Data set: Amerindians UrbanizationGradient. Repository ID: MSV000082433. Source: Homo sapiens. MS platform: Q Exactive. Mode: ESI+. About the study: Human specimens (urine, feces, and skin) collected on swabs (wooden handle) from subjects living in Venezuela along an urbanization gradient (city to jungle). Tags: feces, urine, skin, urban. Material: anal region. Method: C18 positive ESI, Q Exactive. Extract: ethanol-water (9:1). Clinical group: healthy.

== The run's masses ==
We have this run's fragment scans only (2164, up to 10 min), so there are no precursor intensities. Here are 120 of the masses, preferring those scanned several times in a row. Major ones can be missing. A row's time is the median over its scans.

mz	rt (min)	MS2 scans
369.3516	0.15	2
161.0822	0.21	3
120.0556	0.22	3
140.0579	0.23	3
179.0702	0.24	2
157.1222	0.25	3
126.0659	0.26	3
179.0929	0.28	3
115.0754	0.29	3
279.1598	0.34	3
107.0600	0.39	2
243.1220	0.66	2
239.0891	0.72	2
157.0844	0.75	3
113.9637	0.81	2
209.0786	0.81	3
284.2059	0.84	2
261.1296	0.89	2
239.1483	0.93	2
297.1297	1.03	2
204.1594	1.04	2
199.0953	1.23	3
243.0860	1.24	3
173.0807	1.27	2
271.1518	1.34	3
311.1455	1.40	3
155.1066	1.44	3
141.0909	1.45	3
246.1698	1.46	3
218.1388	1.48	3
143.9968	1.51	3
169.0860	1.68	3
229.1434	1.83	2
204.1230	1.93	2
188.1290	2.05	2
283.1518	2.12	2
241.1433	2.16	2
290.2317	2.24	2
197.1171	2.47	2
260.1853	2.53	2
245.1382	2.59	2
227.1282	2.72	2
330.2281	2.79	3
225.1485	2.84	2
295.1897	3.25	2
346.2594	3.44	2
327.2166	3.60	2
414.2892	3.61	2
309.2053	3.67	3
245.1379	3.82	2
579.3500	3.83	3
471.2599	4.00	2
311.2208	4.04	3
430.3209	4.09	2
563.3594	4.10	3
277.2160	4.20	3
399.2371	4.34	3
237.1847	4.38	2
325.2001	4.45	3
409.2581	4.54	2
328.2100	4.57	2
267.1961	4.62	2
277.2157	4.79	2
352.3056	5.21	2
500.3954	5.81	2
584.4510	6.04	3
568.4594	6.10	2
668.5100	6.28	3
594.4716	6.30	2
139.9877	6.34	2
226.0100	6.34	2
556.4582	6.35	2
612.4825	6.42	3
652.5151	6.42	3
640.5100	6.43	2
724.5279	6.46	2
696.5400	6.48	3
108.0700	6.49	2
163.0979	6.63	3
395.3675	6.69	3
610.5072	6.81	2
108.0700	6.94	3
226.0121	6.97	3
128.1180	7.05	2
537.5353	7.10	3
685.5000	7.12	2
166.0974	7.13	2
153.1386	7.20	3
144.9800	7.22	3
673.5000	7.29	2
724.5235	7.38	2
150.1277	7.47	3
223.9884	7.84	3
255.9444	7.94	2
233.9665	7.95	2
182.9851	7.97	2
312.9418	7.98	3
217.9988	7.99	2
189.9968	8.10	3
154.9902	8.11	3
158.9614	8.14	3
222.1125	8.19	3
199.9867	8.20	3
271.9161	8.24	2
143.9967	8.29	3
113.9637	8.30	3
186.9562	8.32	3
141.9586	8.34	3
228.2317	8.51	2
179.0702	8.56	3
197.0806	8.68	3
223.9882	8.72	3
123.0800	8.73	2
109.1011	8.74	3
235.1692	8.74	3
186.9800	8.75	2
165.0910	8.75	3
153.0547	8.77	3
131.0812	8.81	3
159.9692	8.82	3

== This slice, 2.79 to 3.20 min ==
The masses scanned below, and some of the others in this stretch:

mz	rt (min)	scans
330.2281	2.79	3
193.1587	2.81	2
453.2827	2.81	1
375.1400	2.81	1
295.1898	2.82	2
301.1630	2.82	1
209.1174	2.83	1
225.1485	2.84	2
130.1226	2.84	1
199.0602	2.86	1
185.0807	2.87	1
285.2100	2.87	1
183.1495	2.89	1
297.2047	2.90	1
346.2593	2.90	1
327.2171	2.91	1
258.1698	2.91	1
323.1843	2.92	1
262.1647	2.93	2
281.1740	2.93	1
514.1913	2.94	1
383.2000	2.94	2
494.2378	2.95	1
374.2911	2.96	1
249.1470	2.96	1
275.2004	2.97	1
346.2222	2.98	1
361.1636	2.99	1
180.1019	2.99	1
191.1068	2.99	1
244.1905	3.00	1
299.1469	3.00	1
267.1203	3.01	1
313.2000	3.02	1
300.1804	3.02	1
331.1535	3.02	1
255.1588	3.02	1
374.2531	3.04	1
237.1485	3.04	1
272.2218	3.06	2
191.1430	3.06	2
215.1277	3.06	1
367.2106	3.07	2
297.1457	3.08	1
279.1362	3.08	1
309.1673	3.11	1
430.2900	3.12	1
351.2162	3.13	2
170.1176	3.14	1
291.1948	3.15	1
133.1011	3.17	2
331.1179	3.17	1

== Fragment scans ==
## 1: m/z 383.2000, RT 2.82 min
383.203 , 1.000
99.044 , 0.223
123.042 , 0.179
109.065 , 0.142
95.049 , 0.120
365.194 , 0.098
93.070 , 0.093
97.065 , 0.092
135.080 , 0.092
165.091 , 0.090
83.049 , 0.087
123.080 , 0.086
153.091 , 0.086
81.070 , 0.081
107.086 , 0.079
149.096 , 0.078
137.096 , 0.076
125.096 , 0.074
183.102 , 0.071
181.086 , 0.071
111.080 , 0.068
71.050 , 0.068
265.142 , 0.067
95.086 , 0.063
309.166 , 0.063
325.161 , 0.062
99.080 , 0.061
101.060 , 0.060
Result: Fragments with one fitting formula: 149.096 C10H13O+, 137.096 C9H13O+, 109.065 C7H9O+, 107.086 C8H11+, 101.060 C5H9O2+, 99.080 C6H11O+, 99.044 C5H7O2+, 97.065 C6H9O+, 95.086 C7H11+, 93.070 C7H9+, 83.049 C5H7O+, 81.070 C6H9+, 71.050 C4H7O+. Formula: undetermined. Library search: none.

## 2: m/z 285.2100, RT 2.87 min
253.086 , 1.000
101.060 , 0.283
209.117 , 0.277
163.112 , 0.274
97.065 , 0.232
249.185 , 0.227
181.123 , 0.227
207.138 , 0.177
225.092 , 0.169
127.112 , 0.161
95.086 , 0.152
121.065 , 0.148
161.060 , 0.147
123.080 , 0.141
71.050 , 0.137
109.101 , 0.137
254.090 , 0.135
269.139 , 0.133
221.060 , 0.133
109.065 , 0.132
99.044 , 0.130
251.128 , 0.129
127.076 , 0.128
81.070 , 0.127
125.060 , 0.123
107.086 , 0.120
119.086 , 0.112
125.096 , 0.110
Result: Fragments with one fitting formula: 109.101 C8H13+, 107.086 C8H11+, 95.086 C7H11+, 81.070 C6H9+, 71.050 C4H7O+. Formula: undetermined. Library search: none.

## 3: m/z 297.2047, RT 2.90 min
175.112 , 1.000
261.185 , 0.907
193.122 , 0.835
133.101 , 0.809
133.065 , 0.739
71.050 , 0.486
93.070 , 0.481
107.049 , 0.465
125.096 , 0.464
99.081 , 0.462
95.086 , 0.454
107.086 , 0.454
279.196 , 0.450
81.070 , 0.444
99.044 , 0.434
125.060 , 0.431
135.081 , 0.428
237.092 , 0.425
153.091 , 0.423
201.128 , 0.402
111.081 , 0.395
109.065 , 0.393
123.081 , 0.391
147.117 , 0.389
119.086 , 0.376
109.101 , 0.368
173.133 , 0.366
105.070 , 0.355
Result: C17H29O4+; most likely C17H28O4 as [M+H]+. No structure assigned.
Peaks:
  279.196: C17H27O3+
  261.185: C17H25O2+
  201.128: C14H17O+
  193.122: C12H17O2+
  153.091: C9H13O2+
  147.117: C11H15+
  133.065: C9H9O+
  125.060: C7H9O2+
  119.086: C9H11+
  111.081: C7H11O+
  109.101: C8H13+
  109.065: C7H9O+
  107.086: C8H11+
  107.049: C7H7O+
  105.070: C8H9+
  99.081: C6H11O+
  99.044: C5H7O2+
  95.086: C7H11+
  93.070: C7H9+
  81.070: C6H9+
  71.050: C4H7O+
Chance of each structure for C17H28O4 [M+H]+:
  Albocycline K3, CC1=CC=CC(C)(O)CCC(=O)OC(C)C(C)CCC1O: 11%
  2,3-dihydrocineromycin B, CC1=CCCC(C)C(C)OC(=O)CCC(C)(O)C=CC1O: 7%
  something else: 82%

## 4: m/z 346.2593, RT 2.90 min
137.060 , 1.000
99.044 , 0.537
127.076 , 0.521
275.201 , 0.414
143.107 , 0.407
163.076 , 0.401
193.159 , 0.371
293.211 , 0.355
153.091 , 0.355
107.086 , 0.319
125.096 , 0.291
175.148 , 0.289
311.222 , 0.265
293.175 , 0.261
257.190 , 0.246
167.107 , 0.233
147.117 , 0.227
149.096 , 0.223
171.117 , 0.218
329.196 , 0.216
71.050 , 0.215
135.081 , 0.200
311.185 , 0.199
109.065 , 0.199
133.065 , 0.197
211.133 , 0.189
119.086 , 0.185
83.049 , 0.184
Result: C18H36NO5+; most likely C18H32O5 as [M+NH4]+. No structure assigned.
Peaks:
  311.222: C18H31O4+
  293.211: C18H29O3+
  275.201: C18H27O2+
  257.190: C18H25O+
  175.148: C13H19+
  171.117: C13H15+
  167.107: C10H15O2+
  163.076: C10H11O2+
  153.091: C9H13O2+
  149.096: C10H13O+
  147.117: C11H15+
  143.107: C8H15O2+
  137.060: C8H9O2+
  133.065: C9H9O+
  127.076: C7H11O2+
  119.086: C9H11+
  109.065: C7H9O+
  107.086: C8H11+
  99.044: C5H7O2+
  83.049: C5H7O+
  71.050: C4H7O+

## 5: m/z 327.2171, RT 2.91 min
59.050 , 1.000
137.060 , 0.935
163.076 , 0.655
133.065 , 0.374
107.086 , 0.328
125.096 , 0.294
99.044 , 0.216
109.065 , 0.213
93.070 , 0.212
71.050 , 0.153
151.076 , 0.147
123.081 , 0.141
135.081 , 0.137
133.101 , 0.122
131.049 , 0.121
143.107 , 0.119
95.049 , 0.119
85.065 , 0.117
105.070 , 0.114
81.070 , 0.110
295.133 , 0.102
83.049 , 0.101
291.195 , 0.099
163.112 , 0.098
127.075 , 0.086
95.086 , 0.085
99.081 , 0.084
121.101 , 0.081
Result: C18H31O5+; most likely C18H30O5 as [M+H]+. No structure assigned.
Peaks:
  291.195: C18H27O3+
  163.112: C11H15O+
  163.076: C10H11O2+
  151.076: C9H11O2+
  143.107: C8H15O2+
  137.060: C8H9O2+
  133.065: C9H9O+
  131.049: C9H7O+
  127.075: C7H11O2+
  109.065: C7H9O+
  107.086: C8H11+
  105.070: C8H9+
  99.081: C6H11O+
  99.044: C5H7O2+
  95.086: C7H11+
  95.049: C6H7O+
  93.070: C7H9+
  85.065: C5H9O+
  83.049: C5H7O+
  81.070: C6H9+
  71.050: C4H7O+
  59.050: C3H7O+

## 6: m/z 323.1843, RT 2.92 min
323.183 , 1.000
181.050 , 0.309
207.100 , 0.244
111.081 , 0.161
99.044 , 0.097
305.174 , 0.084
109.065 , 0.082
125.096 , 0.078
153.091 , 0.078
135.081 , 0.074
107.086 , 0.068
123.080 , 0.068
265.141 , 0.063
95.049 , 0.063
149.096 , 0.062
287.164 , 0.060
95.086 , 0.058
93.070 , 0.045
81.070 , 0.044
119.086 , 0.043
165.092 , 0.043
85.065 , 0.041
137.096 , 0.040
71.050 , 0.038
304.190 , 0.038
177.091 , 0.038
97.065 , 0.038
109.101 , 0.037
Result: Precursor loses H2O to 305.174, 2 H2O to 287.164. Fragments with one fitting formula: 149.096 C10H13O+, 137.096 C9H13O+, 119.086 C9H11+, 111.081 C7H11O+, 109.101 C8H13+, 109.065 C7H9O+, 107.086 C8H11+, 99.044 C5H7O2+, 97.065 C6H9O+, 95.086 C7H11+, 95.049 C6H7O+, 93.070 C7H9+, 85.065 C5H9O+, 81.070 C6H9+, 71.050 C4H7O+. Formula: undetermined. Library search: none.

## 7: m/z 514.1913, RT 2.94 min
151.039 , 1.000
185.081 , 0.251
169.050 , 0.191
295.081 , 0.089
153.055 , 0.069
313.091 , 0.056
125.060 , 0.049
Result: [M+NH4]+ of C23H28O12; a weak lead is COc1cc(C(=O)OCC2OC(Oc3cc(OC)c(OC)c(OC)c3)C(O)C(O)C2O)ccc1O or something close to it.
Peaks:
  313.091: C14H17O8+
  295.081: C14H15O7+
  185.081: C9H13O4+
  169.050: C8H9O4+
  153.055: C8H9O3+
  151.039: C8H7O3+
  125.060: C7H9O2+
Chance of each structure for C23H28O12 [M+NH4]+:
  COc1cc(C(=O)OCC2OC(Oc3cc(OC)c(OC)c(OC)c3)C(O)C(O)C2O)ccc1O: 30%
  something else: 70%

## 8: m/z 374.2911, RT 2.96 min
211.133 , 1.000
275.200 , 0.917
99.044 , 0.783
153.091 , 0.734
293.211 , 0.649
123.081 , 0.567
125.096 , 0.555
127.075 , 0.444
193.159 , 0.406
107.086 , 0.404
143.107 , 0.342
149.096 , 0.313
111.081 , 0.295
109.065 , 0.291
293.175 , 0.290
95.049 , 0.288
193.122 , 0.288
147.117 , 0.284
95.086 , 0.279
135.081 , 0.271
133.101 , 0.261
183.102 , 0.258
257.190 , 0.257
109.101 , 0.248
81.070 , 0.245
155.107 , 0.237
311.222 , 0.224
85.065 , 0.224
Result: Tentative composition C20H40NO5+. The call may need more than this one scan.
Peaks:
  311.222: C18H31O4+
  293.211: C18H29O3+
  275.200: C18H27O2+
  257.190: C18H25O+
  193.159: C13H21O+
  193.122: C12H17O2+
  183.102: C10H15O3+
  155.107: C9H15O2+
  153.091: C9H13O2+
  149.096: C10H13O+
  147.117: C11H15+
  143.107: C8H15O2+
  127.075: C7H11O2+
  111.081: C7H11O+
  109.101: C8H13+
  109.065: C7H9O+
  107.086: C8H11+
  99.044: C5H7O2+
  95.086: C7H11+
  95.049: C6H7O+
  85.065: C5H9O+
  81.070: C6H9+

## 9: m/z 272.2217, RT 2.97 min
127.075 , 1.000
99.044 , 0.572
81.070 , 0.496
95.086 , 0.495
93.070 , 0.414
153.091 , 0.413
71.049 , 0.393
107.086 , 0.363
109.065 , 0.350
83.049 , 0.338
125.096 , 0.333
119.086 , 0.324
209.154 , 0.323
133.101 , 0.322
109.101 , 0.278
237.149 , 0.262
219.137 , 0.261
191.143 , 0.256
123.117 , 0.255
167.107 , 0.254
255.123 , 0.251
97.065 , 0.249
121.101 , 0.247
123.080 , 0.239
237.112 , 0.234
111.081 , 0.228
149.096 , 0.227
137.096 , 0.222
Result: C15H30NO3+; most likely C15H26O3 as [M+NH4]+. No structure assigned.
Peaks:
  209.154: C13H21O2+
  191.143: C13H19O+
  149.096: C10H13O+
  137.096: C9H13O+
  127.075: C7H11O2+
  123.117: C9H15+
  119.086: C9H11+
  111.081: C7H11O+
  109.101: C8H13+
  109.065: C7H9O+
  107.086: C8H11+
  99.044: C5H7O2+
  97.065: C6H9O+
  95.086: C7H11+
  93.070: C7H9+
  83.049: C5H7O+
  81.070: C6H9+
  71.049: C4H7O+

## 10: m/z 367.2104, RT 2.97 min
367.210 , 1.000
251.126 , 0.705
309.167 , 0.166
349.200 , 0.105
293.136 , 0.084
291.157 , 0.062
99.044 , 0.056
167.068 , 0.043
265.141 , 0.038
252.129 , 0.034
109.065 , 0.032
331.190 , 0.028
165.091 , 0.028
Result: Reads as magnesium adduct ion (MgC16H36O5Cl+).

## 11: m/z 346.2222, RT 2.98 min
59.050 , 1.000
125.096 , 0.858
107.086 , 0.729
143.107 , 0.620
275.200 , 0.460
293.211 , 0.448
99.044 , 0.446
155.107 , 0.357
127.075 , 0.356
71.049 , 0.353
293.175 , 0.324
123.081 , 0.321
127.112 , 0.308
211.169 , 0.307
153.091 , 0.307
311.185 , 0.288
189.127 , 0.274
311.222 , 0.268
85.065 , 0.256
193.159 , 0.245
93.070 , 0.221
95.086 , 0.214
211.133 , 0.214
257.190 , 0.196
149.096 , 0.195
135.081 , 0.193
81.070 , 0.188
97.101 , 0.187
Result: C17H32NO6+; most likely C17H28O6 as [M+NH4]+. No structure assigned.
Peaks:
  311.185: C17H27O5+
  293.175: C17H25O4+
  211.169: C13H23O2+
  211.133: C12H19O3+
  193.159: C13H21O+
  189.127: C13H17O+
  155.107: C9H15O2+
  153.091: C9H13O2+
  149.096: C10H13O+
  143.107: C8H15O2+
  127.112: C8H15O+
  127.075: C7H11O2+
  107.086: C8H11+
  99.044: C5H7O2+
  97.101: C7H13+
  95.086: C7H11+
  93.070: C7H9+
  85.065: C5H9O+
  81.070: C6H9+
  71.049: C4H7O+
  59.050: C3H7O+

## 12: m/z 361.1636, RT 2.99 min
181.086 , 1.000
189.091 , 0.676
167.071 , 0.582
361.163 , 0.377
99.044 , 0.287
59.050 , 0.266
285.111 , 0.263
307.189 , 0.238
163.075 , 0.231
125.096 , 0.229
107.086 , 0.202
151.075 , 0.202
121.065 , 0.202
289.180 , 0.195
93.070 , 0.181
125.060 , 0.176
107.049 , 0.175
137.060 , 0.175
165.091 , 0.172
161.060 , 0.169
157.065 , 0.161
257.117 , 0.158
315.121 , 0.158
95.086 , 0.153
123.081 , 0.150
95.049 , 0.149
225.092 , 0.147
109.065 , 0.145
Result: Composition C20H25O6+; not identified further.
Peaks:
  361.163: C20H25O6+ precursor
  315.121: C18H19O5+
  289.180: C18H25O3+
  285.111: C17H17O4+
  257.117: C16H17O3+
  225.092: C15H13O2+
  189.091: C12H13O2+
  181.086: C10H13O3+
  167.071: C9H11O3+
  165.091: C10H13O2+
  163.075: C10H11O2+
  161.060: C10H9O2+
  157.065: C11H9O+
  151.075: C9H11O2+
  137.060: C8H9O2+
  125.060: C7H9O2+
  121.065: C8H9O+
  109.065: C7H9O+
  107.086: C8H11+
  107.049: C7H7O+
  99.044: C5H7O2+
  95.086: C7H11+
  95.049: C6H7O+
  93.070: C7H9+
  59.050: C3H7O+

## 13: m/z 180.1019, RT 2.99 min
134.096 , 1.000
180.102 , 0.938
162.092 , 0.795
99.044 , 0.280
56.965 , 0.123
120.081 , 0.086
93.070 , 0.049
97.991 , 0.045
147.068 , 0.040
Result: C10H14NO2+; most likely C10H13NO2 as [M+H]+. No structure assigned.
Peaks:
  180.102: C10H14NO2+ precursor
  162.092: C10H12NO+
  134.096: C9H12N+
  120.081: C8H10N+
  99.044: C5H7O2+
  93.070: C7H9+

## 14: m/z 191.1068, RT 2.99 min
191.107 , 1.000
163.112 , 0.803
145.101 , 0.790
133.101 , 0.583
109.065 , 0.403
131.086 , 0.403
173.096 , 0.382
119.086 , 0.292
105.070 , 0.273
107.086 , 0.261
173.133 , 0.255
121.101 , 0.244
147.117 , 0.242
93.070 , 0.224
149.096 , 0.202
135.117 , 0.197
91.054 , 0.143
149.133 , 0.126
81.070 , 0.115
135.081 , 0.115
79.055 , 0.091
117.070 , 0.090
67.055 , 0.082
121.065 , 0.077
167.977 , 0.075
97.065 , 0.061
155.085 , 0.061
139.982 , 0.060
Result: Composition C12H15O2+; not identified further. Possibly formed in the source.
Peaks:
  191.107: C12H15O2+ precursor
  173.096: C12H13O+
  163.112: C11H15O+
  155.085: C12H11+
  149.096: C10H13O+
  147.117: C11H15+
  145.101: C11H13+
  135.117: C10H15+
  131.086: C10H11+
  121.065: C8H9O+
  119.086: C9H11+
  117.070: C9H9+
  109.065: C7H9O+
  107.086: C8H11+
  105.070: C8H9+
  97.065: C6H9O+
  93.070: C7H9+
  91.054: C7H7+
  81.070: C6H9+
  79.055: C6H7+
  67.055: C5H7+

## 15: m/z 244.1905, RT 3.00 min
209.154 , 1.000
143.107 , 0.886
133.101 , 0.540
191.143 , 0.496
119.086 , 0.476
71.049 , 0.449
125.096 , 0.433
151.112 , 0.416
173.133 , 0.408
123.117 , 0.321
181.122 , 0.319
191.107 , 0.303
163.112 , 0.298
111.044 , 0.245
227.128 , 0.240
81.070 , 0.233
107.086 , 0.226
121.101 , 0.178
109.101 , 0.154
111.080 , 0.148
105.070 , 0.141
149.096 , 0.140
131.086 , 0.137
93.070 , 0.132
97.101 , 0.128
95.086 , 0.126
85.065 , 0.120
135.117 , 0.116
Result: C13H26NO3+; most likely C13H22O3 as [M+NH4]+. No structure assigned.
Peaks:
  209.154: C13H21O2+
  191.143: C13H19O+
  181.122: C11H17O2+
  173.133: C13H17+
  163.112: C11H15O+
  151.112: C10H15O+
  149.096: C10H13O+
  143.107: C8H15O2+
  135.117: C10H15+
  131.086: C10H11+
  123.117: C9H15+
  119.086: C9H11+
  111.080: C7H11O+
  111.044: C6H7O2+
  109.101: C8H13+
  107.086: C8H11+
  105.070: C8H9+
  97.101: C7H13+
  95.086: C7H11+
  93.070: C7H9+
  85.065: C5H9O+
  81.070: C6H9+
  71.049: C4H7O+

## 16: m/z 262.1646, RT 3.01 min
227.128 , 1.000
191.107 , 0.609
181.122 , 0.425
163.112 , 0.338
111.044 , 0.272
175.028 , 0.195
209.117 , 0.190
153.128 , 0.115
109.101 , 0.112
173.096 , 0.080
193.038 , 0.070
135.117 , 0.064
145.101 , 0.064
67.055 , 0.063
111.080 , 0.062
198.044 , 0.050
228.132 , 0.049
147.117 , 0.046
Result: C12H24NO5+; most likely C12H20O5 as [M+NH4]+. No structure assigned.
Peaks:
  227.128: C12H19O4+
  209.117: C12H17O3+
  191.107: C12H15O2+
  181.122: C11H17O2+
  173.096: C12H13O+
  163.112: C11H15O+
  153.128: C10H17O+
  147.117: C11H15+
  145.101: C11H13+
  135.117: C10H15+
  111.080: C7H11O+
  111.044: C6H7O2+
  109.101: C8H13+
  67.055: C5H7+

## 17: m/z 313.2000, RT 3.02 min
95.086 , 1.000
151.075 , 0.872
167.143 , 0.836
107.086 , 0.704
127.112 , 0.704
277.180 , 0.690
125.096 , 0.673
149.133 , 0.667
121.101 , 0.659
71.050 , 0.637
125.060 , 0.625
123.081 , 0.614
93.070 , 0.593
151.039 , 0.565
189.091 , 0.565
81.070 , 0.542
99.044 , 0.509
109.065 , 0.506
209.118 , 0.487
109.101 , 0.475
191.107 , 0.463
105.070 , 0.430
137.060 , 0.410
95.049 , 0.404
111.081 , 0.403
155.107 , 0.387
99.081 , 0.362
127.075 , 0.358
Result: Composition C17H29O5+; not identified further.
Peaks:
  277.180: C17H25O3+
  209.118: C12H17O3+
  167.143: C11H19O+
  155.107: C9H15O2+
  151.075: C9H11O2+
  151.039: C8H7O3+
  149.133: C11H17+
  137.060: C8H9O2+
  127.112: C8H15O+
  127.075: C7H11O2+
  125.060: C7H9O2+
  111.081: C7H11O+
  109.101: C8H13+
  109.065: C7H9O+
  107.086: C8H11+
  105.070: C8H9+
  99.081: C6H11O+
  99.044: C5H7O2+
  95.086: C7H11+
  95.049: C6H7O+
  93.070: C7H9+
  81.070: C6H9+
  71.050: C4H7O+

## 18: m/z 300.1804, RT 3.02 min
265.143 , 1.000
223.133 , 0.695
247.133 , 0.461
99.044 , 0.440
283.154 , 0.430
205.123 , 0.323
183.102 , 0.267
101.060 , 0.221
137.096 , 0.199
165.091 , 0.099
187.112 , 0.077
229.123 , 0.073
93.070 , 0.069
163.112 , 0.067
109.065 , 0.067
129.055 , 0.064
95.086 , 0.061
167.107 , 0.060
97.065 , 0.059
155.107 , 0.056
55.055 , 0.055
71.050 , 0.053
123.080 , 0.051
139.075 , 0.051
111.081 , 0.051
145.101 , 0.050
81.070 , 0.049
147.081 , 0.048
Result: C15H26NO5+; most likely C15H22O5 as [M+NH4]+. No structure assigned.
Peaks:
  283.154: C15H23O5+
  265.143: C15H21O4+
  247.133: C15H19O3+
  229.123: C15H17O2+
  223.133: C13H19O3+
  205.123: C13H17O2+
  187.112: C13H15O+
  183.102: C10H15O3+
  167.107: C10H15O2+
  165.091: C10H13O2+
  163.112: C11H15O+
  155.107: C9H15O2+
  147.081: C10H11O+
  145.101: C11H13+
  139.075: C8H11O2+
  137.096: C9H13O+
  129.055: C6H9O3+
  111.081: C7H11O+
  109.065: C7H9O+
  101.060: C5H9O2+
  99.044: C5H7O2+
  97.065: C6H9O+
  95.086: C7H11+
  93.070: C7H9+
  81.070: C6H9+
  71.050: C4H7O+
  55.055: C4H7+

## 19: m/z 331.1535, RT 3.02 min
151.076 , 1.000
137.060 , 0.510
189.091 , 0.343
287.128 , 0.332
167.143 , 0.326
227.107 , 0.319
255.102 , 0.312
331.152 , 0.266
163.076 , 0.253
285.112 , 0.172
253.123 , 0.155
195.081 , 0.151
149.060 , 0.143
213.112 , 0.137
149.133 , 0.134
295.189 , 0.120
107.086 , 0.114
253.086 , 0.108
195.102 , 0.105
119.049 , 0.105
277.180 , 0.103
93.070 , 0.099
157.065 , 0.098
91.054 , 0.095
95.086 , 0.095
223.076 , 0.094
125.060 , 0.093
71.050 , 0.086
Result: Composition C19H23O5+; not identified further.
Peaks:
  331.152: C19H23O5+ precursor
  287.128: C17H19O4+
  285.112: C17H17O4+
  255.102: C16H15O3+
  253.123: C17H17O2+
  253.086: C16H13O3+
  227.107: C15H15O2+
  213.112: C11H17O4+
  195.102: C11H15O3+
  195.081: C14H11O+
  189.091: C12H13O2+
  167.143: C11H19O+
  163.076: C10H11O2+
  157.065: C11H9O+
  151.076: C9H11O2+
  149.133: C11H17+
  149.060: C9H9O2+
  137.060: C8H9O2+
  125.060: C7H9O2+
  119.049: C8H7O+
  107.086: C8H11+
  95.086: C7H11+
  93.070: C7H9+
  91.054: C7H7+
  71.050: C4H7O+

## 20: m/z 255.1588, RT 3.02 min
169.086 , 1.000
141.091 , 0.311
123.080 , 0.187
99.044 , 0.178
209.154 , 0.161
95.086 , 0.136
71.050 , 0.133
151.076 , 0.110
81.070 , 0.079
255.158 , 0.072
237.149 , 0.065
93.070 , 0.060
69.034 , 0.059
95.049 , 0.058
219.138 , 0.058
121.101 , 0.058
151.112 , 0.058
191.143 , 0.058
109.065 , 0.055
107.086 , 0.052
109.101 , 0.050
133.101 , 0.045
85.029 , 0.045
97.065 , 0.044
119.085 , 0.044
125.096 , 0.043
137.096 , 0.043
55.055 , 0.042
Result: Composition C14H23O4+; not identified further.
Peaks:
  255.158: C14H23O4+ precursor
  237.149: C14H21O3+
  219.138: C14H19O2+
  209.154: C13H21O2+
  191.143: C13H19O+
  169.086: C9H13O3+
  151.112: C10H15O+
  151.076: C9H11O2+
  141.091: C8H13O2+
  137.096: C9H13O+
  119.085: C9H11+
  109.101: C8H13+
  109.065: C7H9O+
  107.086: C8H11+
  99.044: C5H7O2+
  97.065: C6H9O+
  95.086: C7H11+
  95.049: C6H7O+
  93.070: C7H9+
  85.029: C4H5O2+
  81.070: C6H9+
  71.050: C4H7O+
  69.034: C4H5O+
  55.055: C4H7+

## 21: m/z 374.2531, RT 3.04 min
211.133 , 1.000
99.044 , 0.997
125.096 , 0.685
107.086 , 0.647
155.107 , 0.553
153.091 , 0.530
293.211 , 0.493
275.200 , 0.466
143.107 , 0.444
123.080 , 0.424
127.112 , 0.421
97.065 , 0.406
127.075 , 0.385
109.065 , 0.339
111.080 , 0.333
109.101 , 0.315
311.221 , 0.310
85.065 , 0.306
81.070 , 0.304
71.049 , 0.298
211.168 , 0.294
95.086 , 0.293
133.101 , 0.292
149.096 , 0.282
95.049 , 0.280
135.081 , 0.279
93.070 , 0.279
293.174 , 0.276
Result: C19H36NO6+; most likely C19H32O6 as [M+NH4]+. No structure assigned.
Peaks:
  311.221: C18H31O4+
  293.211: C18H29O3+
  293.174: C17H25O4+
  275.200: C18H27O2+
  211.133: C12H19O3+
  155.107: C9H15O2+
  153.091: C9H13O2+
  149.096: C10H13O+
  143.107: C8H15O2+
  127.112: C8H15O+
  127.075: C7H11O2+
  111.080: C7H11O+
  109.101: C8H13+
  109.065: C7H9O+
  107.086: C8H11+
  99.044: C5H7O2+
  97.065: C6H9O+
  95.086: C7H11+
  95.049: C6H7O+
  93.070: C7H9+
  85.065: C5H9O+
  81.070: C6H9+
  71.049: C4H7O+

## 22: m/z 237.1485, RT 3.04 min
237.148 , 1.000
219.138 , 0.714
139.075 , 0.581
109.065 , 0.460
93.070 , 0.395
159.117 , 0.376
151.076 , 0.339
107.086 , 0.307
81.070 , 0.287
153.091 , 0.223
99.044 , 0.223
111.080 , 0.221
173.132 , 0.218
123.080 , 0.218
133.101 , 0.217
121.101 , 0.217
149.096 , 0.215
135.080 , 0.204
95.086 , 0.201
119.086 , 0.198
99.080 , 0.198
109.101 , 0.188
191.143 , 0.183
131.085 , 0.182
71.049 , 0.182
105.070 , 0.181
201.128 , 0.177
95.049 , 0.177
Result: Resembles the [M+H-H2O]+ spectrum of 2-(6-hydroxy-6-methyloctyl)-2H-furan-5-one (CCC(C)(O)CCCCCC1C=CC(=O)O1, m/z 209.1536); the precursor differs by +CO. 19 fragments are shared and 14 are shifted. That gives C14H21O3+. The link is tentative.
Peaks:
  237.148: C14H21O3+ precursor
  219.138: C14H19O2+
  201.128: C14H17O+
  191.143: C13H19O+
  173.132: C13H17+
  153.091: C9H13O2+
  151.076: C9H11O2+
  149.096: C10H13O+
  139.075: C8H11O2+
  131.085: C10H11+
  119.086: C9H11+
  111.080: C7H11O+
  109.101: C8H13+
  109.065: C7H9O+
  107.086: C8H11+
  105.070: C8H9+
  99.080: C6H11O+
  99.044: C5H7O2+
  95.086: C7H11+
  95.049: C6H7O+
  93.070: C7H9+
  81.070: C6H9+

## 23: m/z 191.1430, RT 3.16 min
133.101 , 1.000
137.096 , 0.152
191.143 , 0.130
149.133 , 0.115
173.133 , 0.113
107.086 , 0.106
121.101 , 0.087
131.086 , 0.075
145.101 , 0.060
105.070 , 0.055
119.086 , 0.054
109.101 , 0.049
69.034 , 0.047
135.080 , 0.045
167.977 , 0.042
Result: Comes out with scan 15, and the two masses fit one molecule, C13H22O3, as [M+NH4]+ there and [M+H-2H2O]+ here. That would make the ion C13H19O+.
Peaks:
  191.143: C13H19O+ precursor
  173.133: C13H17+
  149.133: C11H17+
  145.101: C11H13+
  137.096: C9H13O+
  131.086: C10H11+
  119.086: C9H11+
  109.101: C8H13+
  107.086: C8H11+
  105.070: C8H9+
  69.034: C4H5O+

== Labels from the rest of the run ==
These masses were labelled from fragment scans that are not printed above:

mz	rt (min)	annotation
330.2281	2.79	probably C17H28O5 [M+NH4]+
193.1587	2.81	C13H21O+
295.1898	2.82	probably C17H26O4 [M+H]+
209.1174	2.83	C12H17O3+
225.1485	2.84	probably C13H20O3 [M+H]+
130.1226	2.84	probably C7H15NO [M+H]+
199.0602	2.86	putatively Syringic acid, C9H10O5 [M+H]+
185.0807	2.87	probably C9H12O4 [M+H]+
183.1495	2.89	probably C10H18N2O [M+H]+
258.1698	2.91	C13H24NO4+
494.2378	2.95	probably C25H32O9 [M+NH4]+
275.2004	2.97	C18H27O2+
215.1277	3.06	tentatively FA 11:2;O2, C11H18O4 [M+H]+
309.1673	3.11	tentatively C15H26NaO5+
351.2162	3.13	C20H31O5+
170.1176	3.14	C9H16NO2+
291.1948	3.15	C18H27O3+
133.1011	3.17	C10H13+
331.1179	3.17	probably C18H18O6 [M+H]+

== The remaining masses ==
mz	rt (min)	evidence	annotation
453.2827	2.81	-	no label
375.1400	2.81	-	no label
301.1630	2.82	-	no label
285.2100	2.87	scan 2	no label
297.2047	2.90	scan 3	probably C17H28O4 [M+H]+
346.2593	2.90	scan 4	probably C18H32O5 [M+NH4]+
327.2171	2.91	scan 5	probably C18H30O5 [M+H]+
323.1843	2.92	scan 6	no label
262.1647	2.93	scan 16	probably C12H20O5 [M+NH4]+
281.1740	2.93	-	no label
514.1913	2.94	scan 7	tentatively COc1cc(C(=O)OCC2OC(Oc3cc(OC)c(OC)c(OC)c3)C(O)C(O)C2O)ccc1O or an isomer, C23H28O12 [M+NH4]+
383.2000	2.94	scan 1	no label
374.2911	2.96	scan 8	tentatively C20H40NO5+
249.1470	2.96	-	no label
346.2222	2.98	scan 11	probably C17H28O6 [M+NH4]+
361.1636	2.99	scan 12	C20H25O6+
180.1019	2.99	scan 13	probably C10H13NO2 [M+H]+
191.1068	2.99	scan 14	C12H15O2+
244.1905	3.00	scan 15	probably C13H22O3 [M+NH4]+
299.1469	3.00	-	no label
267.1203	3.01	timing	probably [M+Na]+ of the molecule that gives 262.1647 (C12H20O5)
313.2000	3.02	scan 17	C17H29O5+
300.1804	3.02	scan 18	probably C15H22O5 [M+NH4]+
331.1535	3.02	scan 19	C19H23O5+
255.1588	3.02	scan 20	C14H23O4+
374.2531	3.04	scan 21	probably C19H32O6 [M+NH4]+
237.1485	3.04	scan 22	C14H21O3+
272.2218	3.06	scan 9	probably C15H26O3 [M+NH4]+
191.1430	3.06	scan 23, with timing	probably [M+H-2H2O]+ of the molecule that gives 244.1905 (C13H22O3)
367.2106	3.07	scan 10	probably a magnesium adduct ion
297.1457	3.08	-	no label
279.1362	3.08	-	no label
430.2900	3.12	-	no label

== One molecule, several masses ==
- At 2.93 min, 2 masses probably come from one molecule, C12H20O5: 262.1647 [M+NH4]+ and 267.1203 [M+Na]+.
- At 3.00 min, 2 masses probably come from one molecule, C13H22O3: 244.1905 [M+NH4]+ and 191.1430 [M+H-2H2O]+.